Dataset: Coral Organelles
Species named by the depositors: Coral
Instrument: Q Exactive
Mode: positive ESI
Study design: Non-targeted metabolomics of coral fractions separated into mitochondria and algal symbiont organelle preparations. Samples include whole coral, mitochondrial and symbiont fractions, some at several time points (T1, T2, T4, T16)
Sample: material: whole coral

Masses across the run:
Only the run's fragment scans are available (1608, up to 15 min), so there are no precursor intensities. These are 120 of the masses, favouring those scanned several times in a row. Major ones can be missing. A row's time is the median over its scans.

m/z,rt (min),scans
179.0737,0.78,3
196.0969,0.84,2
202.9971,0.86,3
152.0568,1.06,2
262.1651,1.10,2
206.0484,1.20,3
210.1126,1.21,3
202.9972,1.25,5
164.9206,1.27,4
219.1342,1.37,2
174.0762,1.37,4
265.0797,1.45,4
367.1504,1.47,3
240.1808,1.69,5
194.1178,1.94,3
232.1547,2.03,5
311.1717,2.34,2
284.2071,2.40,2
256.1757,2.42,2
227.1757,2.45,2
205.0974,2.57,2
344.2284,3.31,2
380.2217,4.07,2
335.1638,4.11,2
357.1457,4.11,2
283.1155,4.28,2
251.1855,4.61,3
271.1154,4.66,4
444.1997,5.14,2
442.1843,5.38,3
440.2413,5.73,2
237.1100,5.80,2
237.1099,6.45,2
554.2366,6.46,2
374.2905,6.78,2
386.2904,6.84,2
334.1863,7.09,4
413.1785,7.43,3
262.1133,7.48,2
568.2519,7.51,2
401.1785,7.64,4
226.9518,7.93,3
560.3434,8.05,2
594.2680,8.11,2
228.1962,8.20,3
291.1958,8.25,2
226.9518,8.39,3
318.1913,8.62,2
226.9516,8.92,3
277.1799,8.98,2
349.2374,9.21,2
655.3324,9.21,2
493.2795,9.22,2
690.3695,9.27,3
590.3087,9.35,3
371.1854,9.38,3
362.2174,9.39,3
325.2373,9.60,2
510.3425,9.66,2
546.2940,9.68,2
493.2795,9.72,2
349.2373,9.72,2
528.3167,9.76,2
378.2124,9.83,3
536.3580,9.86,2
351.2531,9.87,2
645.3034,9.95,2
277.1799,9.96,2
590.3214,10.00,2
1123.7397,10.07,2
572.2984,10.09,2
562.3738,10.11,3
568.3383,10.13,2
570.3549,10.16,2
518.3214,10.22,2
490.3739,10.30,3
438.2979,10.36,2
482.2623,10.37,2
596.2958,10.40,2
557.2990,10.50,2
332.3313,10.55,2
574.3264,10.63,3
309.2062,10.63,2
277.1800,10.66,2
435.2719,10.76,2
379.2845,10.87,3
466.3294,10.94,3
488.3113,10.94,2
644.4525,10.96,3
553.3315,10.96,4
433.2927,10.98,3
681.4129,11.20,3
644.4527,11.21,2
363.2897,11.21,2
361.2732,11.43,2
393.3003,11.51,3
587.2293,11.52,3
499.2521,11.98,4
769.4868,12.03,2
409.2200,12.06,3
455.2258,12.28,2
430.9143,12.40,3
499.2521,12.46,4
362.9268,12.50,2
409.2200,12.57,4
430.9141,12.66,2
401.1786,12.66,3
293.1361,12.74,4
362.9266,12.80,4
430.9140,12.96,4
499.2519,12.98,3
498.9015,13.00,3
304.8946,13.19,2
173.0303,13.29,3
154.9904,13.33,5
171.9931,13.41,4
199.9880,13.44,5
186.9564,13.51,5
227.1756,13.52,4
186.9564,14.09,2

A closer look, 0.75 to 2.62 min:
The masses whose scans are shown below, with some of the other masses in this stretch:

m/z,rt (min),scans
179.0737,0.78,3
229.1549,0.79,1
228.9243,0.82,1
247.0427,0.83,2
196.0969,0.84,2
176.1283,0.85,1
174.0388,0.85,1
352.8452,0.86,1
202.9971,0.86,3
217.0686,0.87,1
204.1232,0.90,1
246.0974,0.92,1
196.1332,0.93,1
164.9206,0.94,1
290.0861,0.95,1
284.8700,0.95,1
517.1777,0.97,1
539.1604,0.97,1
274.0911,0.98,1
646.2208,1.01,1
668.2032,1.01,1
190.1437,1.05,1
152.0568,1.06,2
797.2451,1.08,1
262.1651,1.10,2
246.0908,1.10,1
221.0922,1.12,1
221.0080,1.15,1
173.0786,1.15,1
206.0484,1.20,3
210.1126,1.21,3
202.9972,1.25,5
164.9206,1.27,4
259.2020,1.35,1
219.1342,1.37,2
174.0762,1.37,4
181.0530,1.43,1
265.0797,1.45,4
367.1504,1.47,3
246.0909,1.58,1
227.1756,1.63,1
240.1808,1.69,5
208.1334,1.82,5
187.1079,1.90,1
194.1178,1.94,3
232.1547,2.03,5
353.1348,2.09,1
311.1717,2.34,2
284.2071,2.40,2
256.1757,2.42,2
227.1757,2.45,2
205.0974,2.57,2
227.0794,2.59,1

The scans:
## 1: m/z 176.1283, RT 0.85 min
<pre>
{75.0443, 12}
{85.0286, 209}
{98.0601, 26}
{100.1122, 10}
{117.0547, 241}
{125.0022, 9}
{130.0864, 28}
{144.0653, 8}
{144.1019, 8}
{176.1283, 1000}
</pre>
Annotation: Composition C8H18NO3+; not identified further. (p = 1.00).
Peaks: m/z 75.0443 C3H7O2+ | m/z 85.0286 C4H5O2+ | m/z 98.0601 C5H8NO+ | m/z 100.1122 C6H14N+ | m/z 117.0547 C5H9O3+ | m/z 130.0864 C6H12NO2+ | m/z 176.1283 precursor

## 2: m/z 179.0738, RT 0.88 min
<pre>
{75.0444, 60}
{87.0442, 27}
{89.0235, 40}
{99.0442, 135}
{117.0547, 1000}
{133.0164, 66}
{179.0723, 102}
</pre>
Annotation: [M]+ of C7H15O3S: (4-carboxy-3-hydroxybutyl)-dimethylsulfanium, C[S+](C)CCC(O)CC(=O)O, or an isomer much like it. (p = 0.96).
Peaks: m/z 75.0444 C3H7O2+ | m/z 99.0442 C5H7O2+ | m/z 117.0547 C5H9O3+ | m/z 179.0723 precursor

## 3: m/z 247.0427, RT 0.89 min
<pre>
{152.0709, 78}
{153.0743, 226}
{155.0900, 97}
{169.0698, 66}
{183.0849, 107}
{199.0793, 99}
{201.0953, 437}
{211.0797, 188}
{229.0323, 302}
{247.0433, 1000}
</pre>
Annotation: Tentative composition C7H12NaO8+. This spectrum alone may not be enough to confirm it.

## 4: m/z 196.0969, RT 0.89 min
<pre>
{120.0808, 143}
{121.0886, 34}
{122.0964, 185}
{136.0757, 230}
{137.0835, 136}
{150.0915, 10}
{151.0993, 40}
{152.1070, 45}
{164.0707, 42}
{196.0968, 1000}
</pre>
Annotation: Composition C10H14NO3+; not identified further. (p = 0.97).
Peaks: m/z 120.0808 C8H10N+ | m/z 121.0886 C8H11N+• | m/z 122.0964 C8H12N+ | m/z 136.0757 C8H10NO+ | m/z 137.0835 C8H11NO+• | m/z 150.0915 C9H12NO+ | m/z 151.0993 C9H13NO+• | m/z 152.1070 C9H14NO+ | m/z 164.0707 C9H10NO2+ | m/z 196.0968 precursor

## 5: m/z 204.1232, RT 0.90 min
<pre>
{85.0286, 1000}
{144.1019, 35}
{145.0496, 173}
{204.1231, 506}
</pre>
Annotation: Composition C9H18NO4+; not identified further. (p = 1.00). Likely class: Carboxylic acids and derivatives.
Peaks: m/z 85.0286 C4H5O2+ | m/z 145.0496 C6H9O4+ | m/z 204.1231 precursor

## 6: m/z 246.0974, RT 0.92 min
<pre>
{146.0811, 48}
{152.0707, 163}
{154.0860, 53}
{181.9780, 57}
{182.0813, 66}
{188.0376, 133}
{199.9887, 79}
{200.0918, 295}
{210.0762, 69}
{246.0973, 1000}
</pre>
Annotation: Likely formula C10H15NO6 ([M+H]+, ion C10H16NO6+). (p = 0.94). Likely class: Carboxylic acids and derivatives.
Possible structures for C10H15NO6 [M+H]+ (probability): Mycosporine glycine, COC1=C(NCC(=O)O)CC(O)(CO)CC1=O (0.20) | not listed (0.80)
Peaks: m/z 146.0811 C6H12NO3+ | m/z 152.0707 C8H10NO2+ | m/z 154.0860 C8H12NO2+ | m/z 182.0813 C9H12NO3+ | m/z 200.0918 C9H14NO4+ | m/z 210.0762 C10H12NO4+ | m/z 246.0973 precursor

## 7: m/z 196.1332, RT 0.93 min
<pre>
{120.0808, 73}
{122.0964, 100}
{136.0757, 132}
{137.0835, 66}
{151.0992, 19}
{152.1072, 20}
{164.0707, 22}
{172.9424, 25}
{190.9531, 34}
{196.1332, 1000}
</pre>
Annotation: Composition C11H18NO2+; not identified further. (p = 0.97).
Peaks: m/z 120.0808 C8H10N+ | m/z 122.0964 C8H12N+ | m/z 136.0757 C8H10NO+ | m/z 137.0835 C8H11NO+• | m/z 151.0992 C9H13NO+• | m/z 152.1072 C9H14NO+ | m/z 196.1332 precursor

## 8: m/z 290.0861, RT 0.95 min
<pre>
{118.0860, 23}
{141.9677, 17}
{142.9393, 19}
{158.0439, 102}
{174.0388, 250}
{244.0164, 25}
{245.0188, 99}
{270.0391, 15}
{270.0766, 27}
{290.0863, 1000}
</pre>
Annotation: Likely formula C10H13N5O4 ([M+Na]+, ion C10H13N5NaO4+). (p = 0.91).
Possible structures for C10H13N5O4 [M+Na]+ (probability): 2'-Deoxyguanosine, N=c1nc(O)c2ncn(C3CC(O)C(CO)O3)c2[nH]1 (0.49) | Nc1nc(=O)c2ncn(C3OC(CO)CC3O)c2[nH]1 (0.08) | not listed (0.43)
Peaks: m/z 158.0439 C5H5N5Na+ | m/z 174.0388 C5H5N5NaO+ | m/z 290.0863 precursor

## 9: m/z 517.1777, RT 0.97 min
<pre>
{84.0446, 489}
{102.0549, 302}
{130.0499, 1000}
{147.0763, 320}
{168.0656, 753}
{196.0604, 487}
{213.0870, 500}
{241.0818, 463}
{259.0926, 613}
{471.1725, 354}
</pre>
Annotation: Tentative composition C20H29N4O12+. (p = 0.80). Likely class: Carboxylic acids and derivatives.
Peaks: m/z 84.0446 C4H6NO+ | m/z 102.0549 C4H8NO2+ | m/z 130.0499 C5H8NO3+ | m/z 147.0763 C5H11N2O3+ | m/z 168.0656 C8H10NO3+ | m/z 196.0604 C9H10NO4+ | m/z 213.0870 C9H13N2O4+ | m/z 241.0818 C10H13N2O5+ | m/z 259.0926 C10H15N2O6+ | m/z 471.1725 C19H27N4O10+

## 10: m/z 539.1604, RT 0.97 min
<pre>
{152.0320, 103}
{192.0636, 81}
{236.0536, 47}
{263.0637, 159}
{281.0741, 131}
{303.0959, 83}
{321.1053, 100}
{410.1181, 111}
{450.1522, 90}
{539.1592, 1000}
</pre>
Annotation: Tentative composition C20H28N4NaO12+. (p = 0.66).
Peaks: m/z 152.0320 C5H7NNaO3+ | m/z 192.0636 C8H11NNaO3+ | m/z 236.0536 C9H11NNaO5+ | m/z 263.0637 C10H12N2NaO5+ | m/z 281.0741 C10H14N2NaO6+ | m/z 303.0959 C13H16N2NaO5+ | m/z 410.1181 C15H21N3NaO9+ | m/z 450.1522 C20H24N3O9+ | m/z 539.1592 precursor

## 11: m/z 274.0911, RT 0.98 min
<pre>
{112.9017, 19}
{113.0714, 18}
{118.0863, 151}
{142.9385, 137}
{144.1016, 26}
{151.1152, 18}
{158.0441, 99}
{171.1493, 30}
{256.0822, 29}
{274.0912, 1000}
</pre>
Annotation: Fragments with one fitting formula: 118.0863 C5H12NO2+, 113.0714 C5H9N2O+.

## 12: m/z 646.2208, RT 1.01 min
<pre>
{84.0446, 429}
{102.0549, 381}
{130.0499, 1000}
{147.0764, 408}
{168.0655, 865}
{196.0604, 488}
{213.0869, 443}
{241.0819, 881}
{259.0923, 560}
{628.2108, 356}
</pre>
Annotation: Likely formula C25H35N5O15 ([M+H]+, ion C25H36N5O15+). (p = 0.95). Likely class: Carboxylic acids and derivatives.
Peaks: m/z 84.0446 C4H6NO+ | m/z 102.0549 C4H8NO2+ | m/z 130.0499 C5H8NO3+ | m/z 147.0764 C5H11N2O3+ | m/z 168.0655 C8H10NO3+ | m/z 196.0604 C9H10NO4+ | m/z 213.0869 C9H13N2O4+ | m/z 241.0819 C10H13N2O5+ | m/z 259.0923 C10H15N2O6+ | m/z 628.2108 C25H34N5O14+

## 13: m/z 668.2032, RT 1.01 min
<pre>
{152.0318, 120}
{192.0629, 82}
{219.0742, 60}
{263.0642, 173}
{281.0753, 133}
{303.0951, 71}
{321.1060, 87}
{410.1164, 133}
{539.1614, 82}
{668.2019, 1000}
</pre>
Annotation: Elutes with scan 12, and the two masses fit one molecule, C25H35N5O15, as [M+H]+ there and [M+Na]+ here. So this ion is probably C25H35N5NaO15+.
Peaks: m/z 152.0318 C5H7NNaO3+ | m/z 192.0629 C8H11NNaO3+ | m/z 219.0742 C9H12N2NaO3+ | m/z 263.0642 C10H12N2NaO5+ | m/z 281.0753 C10H14N2NaO6+ | m/z 303.0951 C13H16N2NaO5+ | m/z 321.1060 C13H18N2NaO6+ | m/z 668.2019 precursor

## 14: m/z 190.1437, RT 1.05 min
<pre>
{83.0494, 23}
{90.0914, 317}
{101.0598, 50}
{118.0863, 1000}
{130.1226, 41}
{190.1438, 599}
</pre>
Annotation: Composition C9H20NO3+; not identified further. (p = 1.00).
Peaks: m/z 90.0914 C4H12NO+ | m/z 101.0598 C5H9O2+ | m/z 118.0863 C5H12NO2+ | m/z 130.1226 C7H16NO+ | m/z 190.1438 precursor

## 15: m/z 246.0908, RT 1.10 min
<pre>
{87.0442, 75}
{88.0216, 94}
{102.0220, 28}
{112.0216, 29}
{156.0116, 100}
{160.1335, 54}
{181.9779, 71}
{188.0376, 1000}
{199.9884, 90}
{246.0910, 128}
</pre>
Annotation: Formula candidates: C9H16N3O3S+, score 0.49. Fragments with one fitting formula: 87.0442 C4H7O2+.

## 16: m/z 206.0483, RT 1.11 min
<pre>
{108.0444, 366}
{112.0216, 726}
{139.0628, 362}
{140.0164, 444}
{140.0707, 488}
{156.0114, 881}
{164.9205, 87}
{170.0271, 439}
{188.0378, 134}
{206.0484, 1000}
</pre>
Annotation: Tentative composition C7H12NO4S+. (p = 0.62).
Peaks: m/z 108.0444 C6H6NO+ | m/z 112.0216 C5H6NS+ | m/z 139.0628 C7H9NO2+• | m/z 140.0164 C6H6NOS+ | m/z 140.0707 C7H10NO2+ | m/z 156.0114 C6H6NO2S+ | m/z 170.0271 C7H8NO2S+ | m/z 188.0378 C7H10NO3S+ | m/z 206.0484 precursor

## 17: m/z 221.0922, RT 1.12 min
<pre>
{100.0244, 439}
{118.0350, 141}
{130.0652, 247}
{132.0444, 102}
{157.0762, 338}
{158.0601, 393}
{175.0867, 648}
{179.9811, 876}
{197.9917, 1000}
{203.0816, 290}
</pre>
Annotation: Likely formula C11H12N2O3 ([M+H]+, ion C11H13N2O3+). Some main peaks are unassigned, so the spectrum may be mixed.

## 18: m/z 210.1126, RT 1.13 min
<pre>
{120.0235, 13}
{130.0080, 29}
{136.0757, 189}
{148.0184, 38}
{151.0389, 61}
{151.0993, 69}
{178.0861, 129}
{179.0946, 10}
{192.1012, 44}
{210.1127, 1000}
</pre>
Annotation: Composition C11H16NO3+; not identified further. (p = 1.00).
Peaks: m/z 136.0757 C8H10NO+ | m/z 151.0389 C8H7O3+ | m/z 151.0993 C9H13NO+• | m/z 178.0861 C10H12NO2+ | m/z 192.1012 C11H14NO2+ | m/z 210.1127 precursor

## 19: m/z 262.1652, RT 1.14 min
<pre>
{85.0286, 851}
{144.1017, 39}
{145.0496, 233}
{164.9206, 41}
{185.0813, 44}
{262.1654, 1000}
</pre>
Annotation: Level 3: CAR 5:0;O | C12H23NO5 | [M+H]+.
Peaks: m/z 85.0286 C4H5O2+ | m/z 144.1017 C7H14NO2+ | m/z 145.0496 C6H9O4+ | m/z 185.0813 C9H13O4+ | m/z 262.1654 precursor

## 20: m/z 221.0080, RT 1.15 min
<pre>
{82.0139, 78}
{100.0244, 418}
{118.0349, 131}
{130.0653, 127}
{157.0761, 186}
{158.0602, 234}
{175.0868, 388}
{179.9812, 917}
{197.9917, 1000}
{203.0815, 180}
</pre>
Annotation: Not annotated.

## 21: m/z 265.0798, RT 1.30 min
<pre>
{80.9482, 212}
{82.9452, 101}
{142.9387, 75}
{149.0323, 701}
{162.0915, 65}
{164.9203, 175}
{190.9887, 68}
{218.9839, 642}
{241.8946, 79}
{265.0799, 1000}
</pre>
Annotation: Tentative composition C10H14N2NaO5+.

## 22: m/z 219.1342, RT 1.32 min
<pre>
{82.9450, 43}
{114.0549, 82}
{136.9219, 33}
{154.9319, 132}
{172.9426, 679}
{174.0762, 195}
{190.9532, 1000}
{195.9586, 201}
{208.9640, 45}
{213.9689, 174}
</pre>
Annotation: Tentative composition C9H19N2O4+. This spectrum alone may not be enough to confirm it. Some main peaks are unassigned, so the spectrum may be mixed.

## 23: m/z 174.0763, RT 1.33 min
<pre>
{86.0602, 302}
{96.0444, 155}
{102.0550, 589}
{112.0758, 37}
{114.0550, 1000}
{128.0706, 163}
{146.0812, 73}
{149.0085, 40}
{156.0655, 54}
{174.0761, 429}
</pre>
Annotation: Composition C7H12NO4+; not identified further. (p = 0.99). Likely class: Carboxylic acids and derivatives.
Peaks: m/z 86.0602 C4H8NO+ | m/z 96.0444 C5H6NO+ | m/z 102.0550 C4H8NO2+ | m/z 114.0550 C5H8NO2+ | m/z 128.0706 C6H10NO2+ | m/z 146.0812 C6H12NO3+ | m/z 156.0655 C7H10NO3+ | m/z 174.0761 precursor

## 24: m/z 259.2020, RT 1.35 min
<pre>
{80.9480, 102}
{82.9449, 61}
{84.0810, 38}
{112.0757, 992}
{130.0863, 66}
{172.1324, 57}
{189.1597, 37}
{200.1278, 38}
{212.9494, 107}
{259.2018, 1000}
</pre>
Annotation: Composition C13H27N2O3+; not identified further. (p = 0.98).
Peaks: m/z 112.0757 C6H10NO+ | m/z 130.0863 C6H12NO2+ | m/z 172.1324 C9H18NO2+ | m/z 259.2018 precursor

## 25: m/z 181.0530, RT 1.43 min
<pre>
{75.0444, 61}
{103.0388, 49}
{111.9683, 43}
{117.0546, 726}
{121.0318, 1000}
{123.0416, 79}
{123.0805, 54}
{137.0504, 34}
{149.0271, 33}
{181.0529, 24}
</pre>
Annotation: Likely formula C6H12O4S ([M+H]+, ion C6H13O4S+). (p = 0.79).
Peaks: m/z 75.0444 C3H7O2+ | m/z 103.0388 C4H7O3+ | m/z 117.0546 C5H9O3+ | m/z 121.0318 C4H9O2S+ | m/z 181.0529 precursor

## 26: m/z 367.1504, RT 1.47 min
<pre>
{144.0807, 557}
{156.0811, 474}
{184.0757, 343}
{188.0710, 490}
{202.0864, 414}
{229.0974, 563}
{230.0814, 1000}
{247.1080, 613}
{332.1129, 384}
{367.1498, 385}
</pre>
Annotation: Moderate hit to 1-beta-D-Glucopyranosyl-L-tryptophan, NC(Cc1cn(C2OC(CO)C(O)C(O)C2O)c2ccccc12)C(=O)O; C17H22N2O7 as [M+H]+. The formula is firmer than the structure.
Peaks: m/z 144.0807 C10H10N+ | m/z 156.0811 C11H10N+ | m/z 184.0757 C12H10NO+ | m/z 188.0710 C11H10NO2+ | m/z 202.0864 C12H12NO2+ | m/z 229.0974 C13H13N2O2+ | m/z 230.0814 C13H12NO3+ | m/z 332.1129 C17H18NO6+ | m/z 367.1498 precursor

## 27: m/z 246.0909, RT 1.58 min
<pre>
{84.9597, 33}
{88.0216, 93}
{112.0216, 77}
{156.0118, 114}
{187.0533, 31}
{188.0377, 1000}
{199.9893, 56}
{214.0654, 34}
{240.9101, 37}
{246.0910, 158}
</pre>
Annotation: Formula candidates: C9H16N3O3S+, score 0.72. If right, neutral C9H15N3O3S, [M+H]+. If C9H16N3O3S+: assigned ions: 188.0377 C7H10NO3S+, 156.0118 C6H6NO2S+, 112.0216 C5H6NS+, 88.0216 C3H6NS+.

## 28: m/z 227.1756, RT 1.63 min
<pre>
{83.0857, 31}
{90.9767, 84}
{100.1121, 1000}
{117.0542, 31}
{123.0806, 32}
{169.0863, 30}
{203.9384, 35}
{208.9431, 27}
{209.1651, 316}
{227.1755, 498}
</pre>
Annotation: Likely formula C12H22N2O2 ([M+H]+, ion C12H23N2O2+). (p = 0.84).
Possible structures for C12H22N2O2 [M+H]+ (probability): 1,8-diazacyclotetradecane-2,7-dione, O=C1CCCCC(=O)NCCCCCCN1 (0.55) | not listed (0.45)
Peaks: m/z 100.1121 C6H14N+ | m/z 209.1651 C12H21N2O+ | m/z 227.1755 precursor

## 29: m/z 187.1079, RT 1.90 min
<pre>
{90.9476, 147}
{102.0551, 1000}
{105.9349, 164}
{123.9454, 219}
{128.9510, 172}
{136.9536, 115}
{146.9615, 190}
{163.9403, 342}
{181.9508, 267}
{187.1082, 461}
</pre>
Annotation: Likely formula C8H14N2O3 ([M+H]+, ion C8H15N2O3+). Some main peaks are unassigned, so the spectrum may be mixed.

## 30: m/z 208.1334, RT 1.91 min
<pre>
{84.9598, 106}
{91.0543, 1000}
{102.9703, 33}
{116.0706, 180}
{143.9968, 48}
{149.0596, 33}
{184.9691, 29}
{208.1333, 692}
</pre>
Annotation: Composition C12H18NO2+; not identified further. (p = 0.99).
Peaks: m/z 91.0543 C7H7+ | m/z 116.0706 C5H10NO2+ | m/z 208.1333 precursor

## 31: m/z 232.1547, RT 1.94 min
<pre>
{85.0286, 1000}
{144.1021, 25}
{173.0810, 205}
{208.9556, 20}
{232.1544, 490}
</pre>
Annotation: Composition C11H22NO4+; not identified further. (p = 1.00).
Peaks: m/z 85.0286 C4H5O2+ | m/z 173.0810 C8H13O4+ | m/z 232.1544 precursor

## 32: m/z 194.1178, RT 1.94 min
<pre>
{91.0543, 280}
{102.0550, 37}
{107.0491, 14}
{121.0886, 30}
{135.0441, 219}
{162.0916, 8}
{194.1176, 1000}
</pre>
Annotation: Composition C11H16NO2+; not identified further. (p = 1.00).
Possible structures for C11H16NO2 [M]+ (probability): benzyl-(carboxymethyl)-dimethylazanium, C[N+](C)(CC(=O)O)Cc1ccccc1 (0.06) | (4-carboxyphenyl)methyl-trimethylazanium, C[N+](C)(C)Cc1ccc(C(=O)O)cc1 (0.04) | not listed (0.90)
Peaks: m/z 91.0543 C7H7+ | m/z 102.0550 C4H8NO2+ | m/z 107.0491 C7H7O+ | m/z 121.0886 C8H11N+• | m/z 135.0441 C8H7O2+ | m/z 194.1176 precursor

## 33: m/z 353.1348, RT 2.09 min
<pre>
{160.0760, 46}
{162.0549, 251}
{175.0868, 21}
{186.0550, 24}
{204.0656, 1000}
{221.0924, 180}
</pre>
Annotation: Likely formula C16H20N2O7 ([M+H]+, ion C16H21N2O7+). (p = 0.95).
Peaks: m/z 160.0760 C10H10NO+ | m/z 162.0549 C9H8NO2+ | m/z 204.0656 C11H10NO3+ | m/z 221.0924 C11H13N2O3+

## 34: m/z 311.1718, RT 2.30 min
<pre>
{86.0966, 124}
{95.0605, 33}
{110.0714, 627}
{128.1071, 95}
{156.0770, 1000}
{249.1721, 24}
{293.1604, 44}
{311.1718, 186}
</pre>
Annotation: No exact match. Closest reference: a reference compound, CCCCC(=O)NC(Cc1c[nH]cn1)C(=O)O ([M+H]+ 240.1343), shifted by +71.0371 (+C3H5NO). Likely C14H22N4O4, observed as [M+H]+. The formula is firmer than the structure.
Peaks: m/z 86.0966 C5H12N+ | m/z 95.0605 C5H7N2+ | m/z 110.0714 C5H8N3+ | m/z 128.1071 C7H14NO+ | m/z 156.0770 C6H10N3O2+ | m/z 293.1604 C14H21N4O3+ | m/z 311.1718 precursor

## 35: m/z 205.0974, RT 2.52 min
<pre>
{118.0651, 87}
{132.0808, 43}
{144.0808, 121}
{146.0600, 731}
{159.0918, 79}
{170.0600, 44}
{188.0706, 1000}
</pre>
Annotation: Neutral formula C11H12N2O2 ([M+H]+); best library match Tryptophan, SMILES NC(Cc1c[nH]c2ccccc12)C(=O)O. Ambiguous: O=C(O)CNCc1c[nH]c2ccccc12 fits too. Compound class: Indoles and derivatives.
Peaks: m/z 118.0651 C8H8N+ | m/z 132.0808 C9H10N+ | m/z 144.0808 C10H10N+ | m/z 146.0600 C9H8NO+ | m/z 159.0918 C10H11N2+ | m/z 170.0600 C11H8NO+ | m/z 188.0706 C11H10NO2+

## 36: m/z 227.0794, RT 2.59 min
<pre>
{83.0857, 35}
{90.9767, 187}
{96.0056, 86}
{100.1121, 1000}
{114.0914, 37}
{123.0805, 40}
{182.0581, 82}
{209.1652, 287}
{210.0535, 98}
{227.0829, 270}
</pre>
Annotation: Elutes with scan 35, and together they fit one molecule, C11H12N2O2, as [M+H]+ there and [M+Na]+ here. That would make the ion C11H12N2NaO2+.

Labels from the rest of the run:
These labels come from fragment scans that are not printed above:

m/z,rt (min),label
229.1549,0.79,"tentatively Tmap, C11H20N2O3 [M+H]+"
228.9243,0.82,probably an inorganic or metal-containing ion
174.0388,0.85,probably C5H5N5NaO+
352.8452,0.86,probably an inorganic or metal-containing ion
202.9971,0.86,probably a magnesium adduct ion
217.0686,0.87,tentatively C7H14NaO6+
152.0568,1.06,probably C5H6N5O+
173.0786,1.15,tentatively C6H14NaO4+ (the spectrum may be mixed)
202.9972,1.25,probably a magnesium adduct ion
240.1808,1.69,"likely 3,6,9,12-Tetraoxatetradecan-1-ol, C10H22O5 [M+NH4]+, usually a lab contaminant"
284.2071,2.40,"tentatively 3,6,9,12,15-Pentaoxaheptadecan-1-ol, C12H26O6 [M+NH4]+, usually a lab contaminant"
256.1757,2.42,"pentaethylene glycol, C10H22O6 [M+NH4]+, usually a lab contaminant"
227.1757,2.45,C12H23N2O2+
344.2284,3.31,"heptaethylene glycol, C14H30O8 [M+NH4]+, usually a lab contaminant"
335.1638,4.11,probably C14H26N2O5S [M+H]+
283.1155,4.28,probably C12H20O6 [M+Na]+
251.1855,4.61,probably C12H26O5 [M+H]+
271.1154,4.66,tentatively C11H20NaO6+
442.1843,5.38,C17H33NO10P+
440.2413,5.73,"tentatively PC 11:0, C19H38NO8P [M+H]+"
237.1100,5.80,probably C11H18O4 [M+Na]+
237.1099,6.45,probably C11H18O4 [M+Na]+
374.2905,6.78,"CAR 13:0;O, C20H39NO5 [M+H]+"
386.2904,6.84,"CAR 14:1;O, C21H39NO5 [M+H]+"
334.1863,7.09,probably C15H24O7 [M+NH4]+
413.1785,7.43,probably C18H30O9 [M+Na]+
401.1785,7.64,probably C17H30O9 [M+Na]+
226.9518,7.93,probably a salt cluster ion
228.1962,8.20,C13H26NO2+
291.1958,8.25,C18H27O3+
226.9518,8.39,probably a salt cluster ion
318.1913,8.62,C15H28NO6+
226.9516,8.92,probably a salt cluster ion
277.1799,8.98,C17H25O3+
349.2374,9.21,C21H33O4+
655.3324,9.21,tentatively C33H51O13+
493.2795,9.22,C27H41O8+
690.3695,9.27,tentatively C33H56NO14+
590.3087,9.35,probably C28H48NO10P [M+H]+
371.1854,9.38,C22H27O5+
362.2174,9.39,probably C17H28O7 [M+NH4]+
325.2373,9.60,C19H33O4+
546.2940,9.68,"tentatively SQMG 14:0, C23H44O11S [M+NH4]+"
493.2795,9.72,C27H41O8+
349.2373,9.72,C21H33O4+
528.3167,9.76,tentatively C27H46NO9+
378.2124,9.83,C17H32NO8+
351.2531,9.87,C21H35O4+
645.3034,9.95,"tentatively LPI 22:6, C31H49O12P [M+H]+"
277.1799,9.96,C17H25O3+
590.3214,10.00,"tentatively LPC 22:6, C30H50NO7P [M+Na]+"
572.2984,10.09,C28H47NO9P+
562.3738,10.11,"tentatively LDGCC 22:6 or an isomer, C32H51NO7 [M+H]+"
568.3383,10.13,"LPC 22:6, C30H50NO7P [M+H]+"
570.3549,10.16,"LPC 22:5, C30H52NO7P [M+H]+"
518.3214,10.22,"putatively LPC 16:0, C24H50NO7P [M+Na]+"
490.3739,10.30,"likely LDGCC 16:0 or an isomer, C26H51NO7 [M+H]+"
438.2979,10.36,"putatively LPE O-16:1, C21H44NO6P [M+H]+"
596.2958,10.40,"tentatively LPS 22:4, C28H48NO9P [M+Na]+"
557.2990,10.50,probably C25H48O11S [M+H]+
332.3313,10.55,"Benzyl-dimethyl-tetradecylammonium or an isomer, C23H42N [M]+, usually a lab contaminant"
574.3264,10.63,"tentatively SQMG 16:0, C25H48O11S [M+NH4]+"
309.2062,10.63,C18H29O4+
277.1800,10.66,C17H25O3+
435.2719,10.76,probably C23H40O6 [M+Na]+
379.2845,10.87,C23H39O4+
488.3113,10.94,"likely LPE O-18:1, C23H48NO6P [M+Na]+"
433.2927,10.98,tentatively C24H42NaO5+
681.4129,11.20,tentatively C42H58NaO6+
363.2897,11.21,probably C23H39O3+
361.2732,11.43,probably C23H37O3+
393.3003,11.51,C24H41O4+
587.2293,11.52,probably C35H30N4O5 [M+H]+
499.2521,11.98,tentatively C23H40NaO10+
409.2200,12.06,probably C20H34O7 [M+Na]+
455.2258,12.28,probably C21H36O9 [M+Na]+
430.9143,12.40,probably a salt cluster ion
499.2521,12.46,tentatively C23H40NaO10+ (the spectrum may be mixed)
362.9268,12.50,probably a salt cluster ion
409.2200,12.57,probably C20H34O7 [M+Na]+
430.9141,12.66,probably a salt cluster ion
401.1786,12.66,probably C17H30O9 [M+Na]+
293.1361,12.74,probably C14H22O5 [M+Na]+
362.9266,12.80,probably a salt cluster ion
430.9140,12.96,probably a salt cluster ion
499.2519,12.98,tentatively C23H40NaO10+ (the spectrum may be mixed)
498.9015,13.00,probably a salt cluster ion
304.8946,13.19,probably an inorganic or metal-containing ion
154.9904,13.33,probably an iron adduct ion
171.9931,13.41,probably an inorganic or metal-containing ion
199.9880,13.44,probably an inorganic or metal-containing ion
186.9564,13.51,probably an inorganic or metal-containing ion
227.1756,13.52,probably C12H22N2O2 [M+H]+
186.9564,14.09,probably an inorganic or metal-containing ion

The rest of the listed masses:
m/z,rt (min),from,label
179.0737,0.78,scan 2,"(4-carboxy-3-hydroxybutyl)-dimethylsulfanium or an isomer, C7H15O3S [M]+"
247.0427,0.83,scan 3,tentatively C7H12NaO8+
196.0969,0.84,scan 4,C10H14NO3+
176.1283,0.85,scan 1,C8H18NO3+
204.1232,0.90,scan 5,C9H18NO4+
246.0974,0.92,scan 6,probably C10H15NO6 [M+H]+
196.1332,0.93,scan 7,C11H18NO2+
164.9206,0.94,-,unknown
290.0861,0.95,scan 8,probably C10H13N5O4 [M+Na]+
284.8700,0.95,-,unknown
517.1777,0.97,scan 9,tentatively C20H29N4O12+
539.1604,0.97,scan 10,tentatively C20H28N4NaO12+
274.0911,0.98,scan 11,unknown
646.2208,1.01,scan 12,probably C25H35N5O15 [M+H]+
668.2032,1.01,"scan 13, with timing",probably [M+Na]+ of the molecule that gives 646.2208 (C25H35N5O15)
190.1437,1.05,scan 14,C9H20NO3+
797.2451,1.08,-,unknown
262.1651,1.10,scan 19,"CAR 5:0;O, C12H23NO5 [M+H]+"
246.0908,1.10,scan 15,unknown
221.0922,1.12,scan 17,probably C11H12N2O3 [M+H]+ (the spectrum may be mixed)
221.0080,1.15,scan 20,unknown
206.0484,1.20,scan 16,tentatively C7H12NO4S+
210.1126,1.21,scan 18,C11H16NO3+
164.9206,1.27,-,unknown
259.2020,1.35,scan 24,C13H27N2O3+
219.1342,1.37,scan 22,tentatively C9H19N2O4+ (the spectrum may be mixed)
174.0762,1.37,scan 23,C7H12NO4+
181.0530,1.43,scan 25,probably C6H12O4S [M+H]+
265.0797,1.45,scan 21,tentatively C10H14N2NaO5+
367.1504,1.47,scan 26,"tentatively 1-beta-D-Glucopyranosyl-L-tryptophan or an isomer, C17H22N2O7 [M+H]+"
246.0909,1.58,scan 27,unknown
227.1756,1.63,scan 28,probably C12H22N2O2 [M+H]+
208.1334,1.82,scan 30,C12H18NO2+
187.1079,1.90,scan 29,probably C8H14N2O3 [M+H]+ (the spectrum may be mixed)
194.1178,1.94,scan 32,C11H16NO2+
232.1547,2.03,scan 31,C11H22NO4+
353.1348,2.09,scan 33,probably C16H20N2O7 [M+H]+
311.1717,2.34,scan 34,probably C14H22N4O4 [M+H]+
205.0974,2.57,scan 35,"putatively Tryptophan or an isomer, C11H12N2O2 [M+H]+"
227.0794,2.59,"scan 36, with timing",probably [M+Na]+ of the molecule that gives 205.0974 (putatively Tryptophan or an isomer)
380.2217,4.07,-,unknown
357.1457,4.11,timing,probably [M+Na]+ of the molecule that gives 335.1638 (C14H26N2O5S)
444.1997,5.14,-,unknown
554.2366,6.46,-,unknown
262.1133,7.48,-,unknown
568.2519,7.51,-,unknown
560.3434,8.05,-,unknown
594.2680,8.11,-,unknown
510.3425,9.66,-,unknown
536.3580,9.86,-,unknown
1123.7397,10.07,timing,probably [2M+H]+ of the molecule that gives 562.3738 (tentatively LDGCC 22:6 or an isomer)
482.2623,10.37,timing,probably [M+2Na-H]+ of the molecule that gives 438.2979 (putatively LPE O-16:1)
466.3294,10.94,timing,probably [M+H]+ of the molecule that gives 488.3113 (likely LPE O-18:1)
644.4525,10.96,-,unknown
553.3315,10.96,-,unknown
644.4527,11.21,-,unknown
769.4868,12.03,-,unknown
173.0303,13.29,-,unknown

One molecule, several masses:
- At 1.01 min, 2 masses probably come from one molecule, C25H35N5O15: 646.2208 [M+H]+ and 668.2032 [M+Na]+.
- At 2.57 min, 2 masses probably come from one molecule, putatively Tryptophan or an isomer (C11H12N2O2): 205.0974 [M+H]+ and 227.0794 [M+Na]+.
- At 4.11 min, 2 masses probably come from one molecule, C14H26N2O5S: 335.1638 [M+H]+ and 357.1457 [M+Na]+.
- At 10.11 min, 2 masses probably come from one molecule, tentatively LDGCC 22:6 or an isomer (C32H51NO7): 562.3738 [M+H]+ and 1123.7397 [2M+H]+.
- At 10.36 min, 2 masses probably come from one molecule, putatively LPE O-16:1 (C21H44NO6P): 438.2979 [M+H]+ and 482.2623 [M+2Na-H]+.
- At 10.94 min, 2 masses probably come from one molecule, likely LPE O-18:1 (C23H48NO6P): 488.3113 [M+Na]+ and 466.3294 [M+H]+.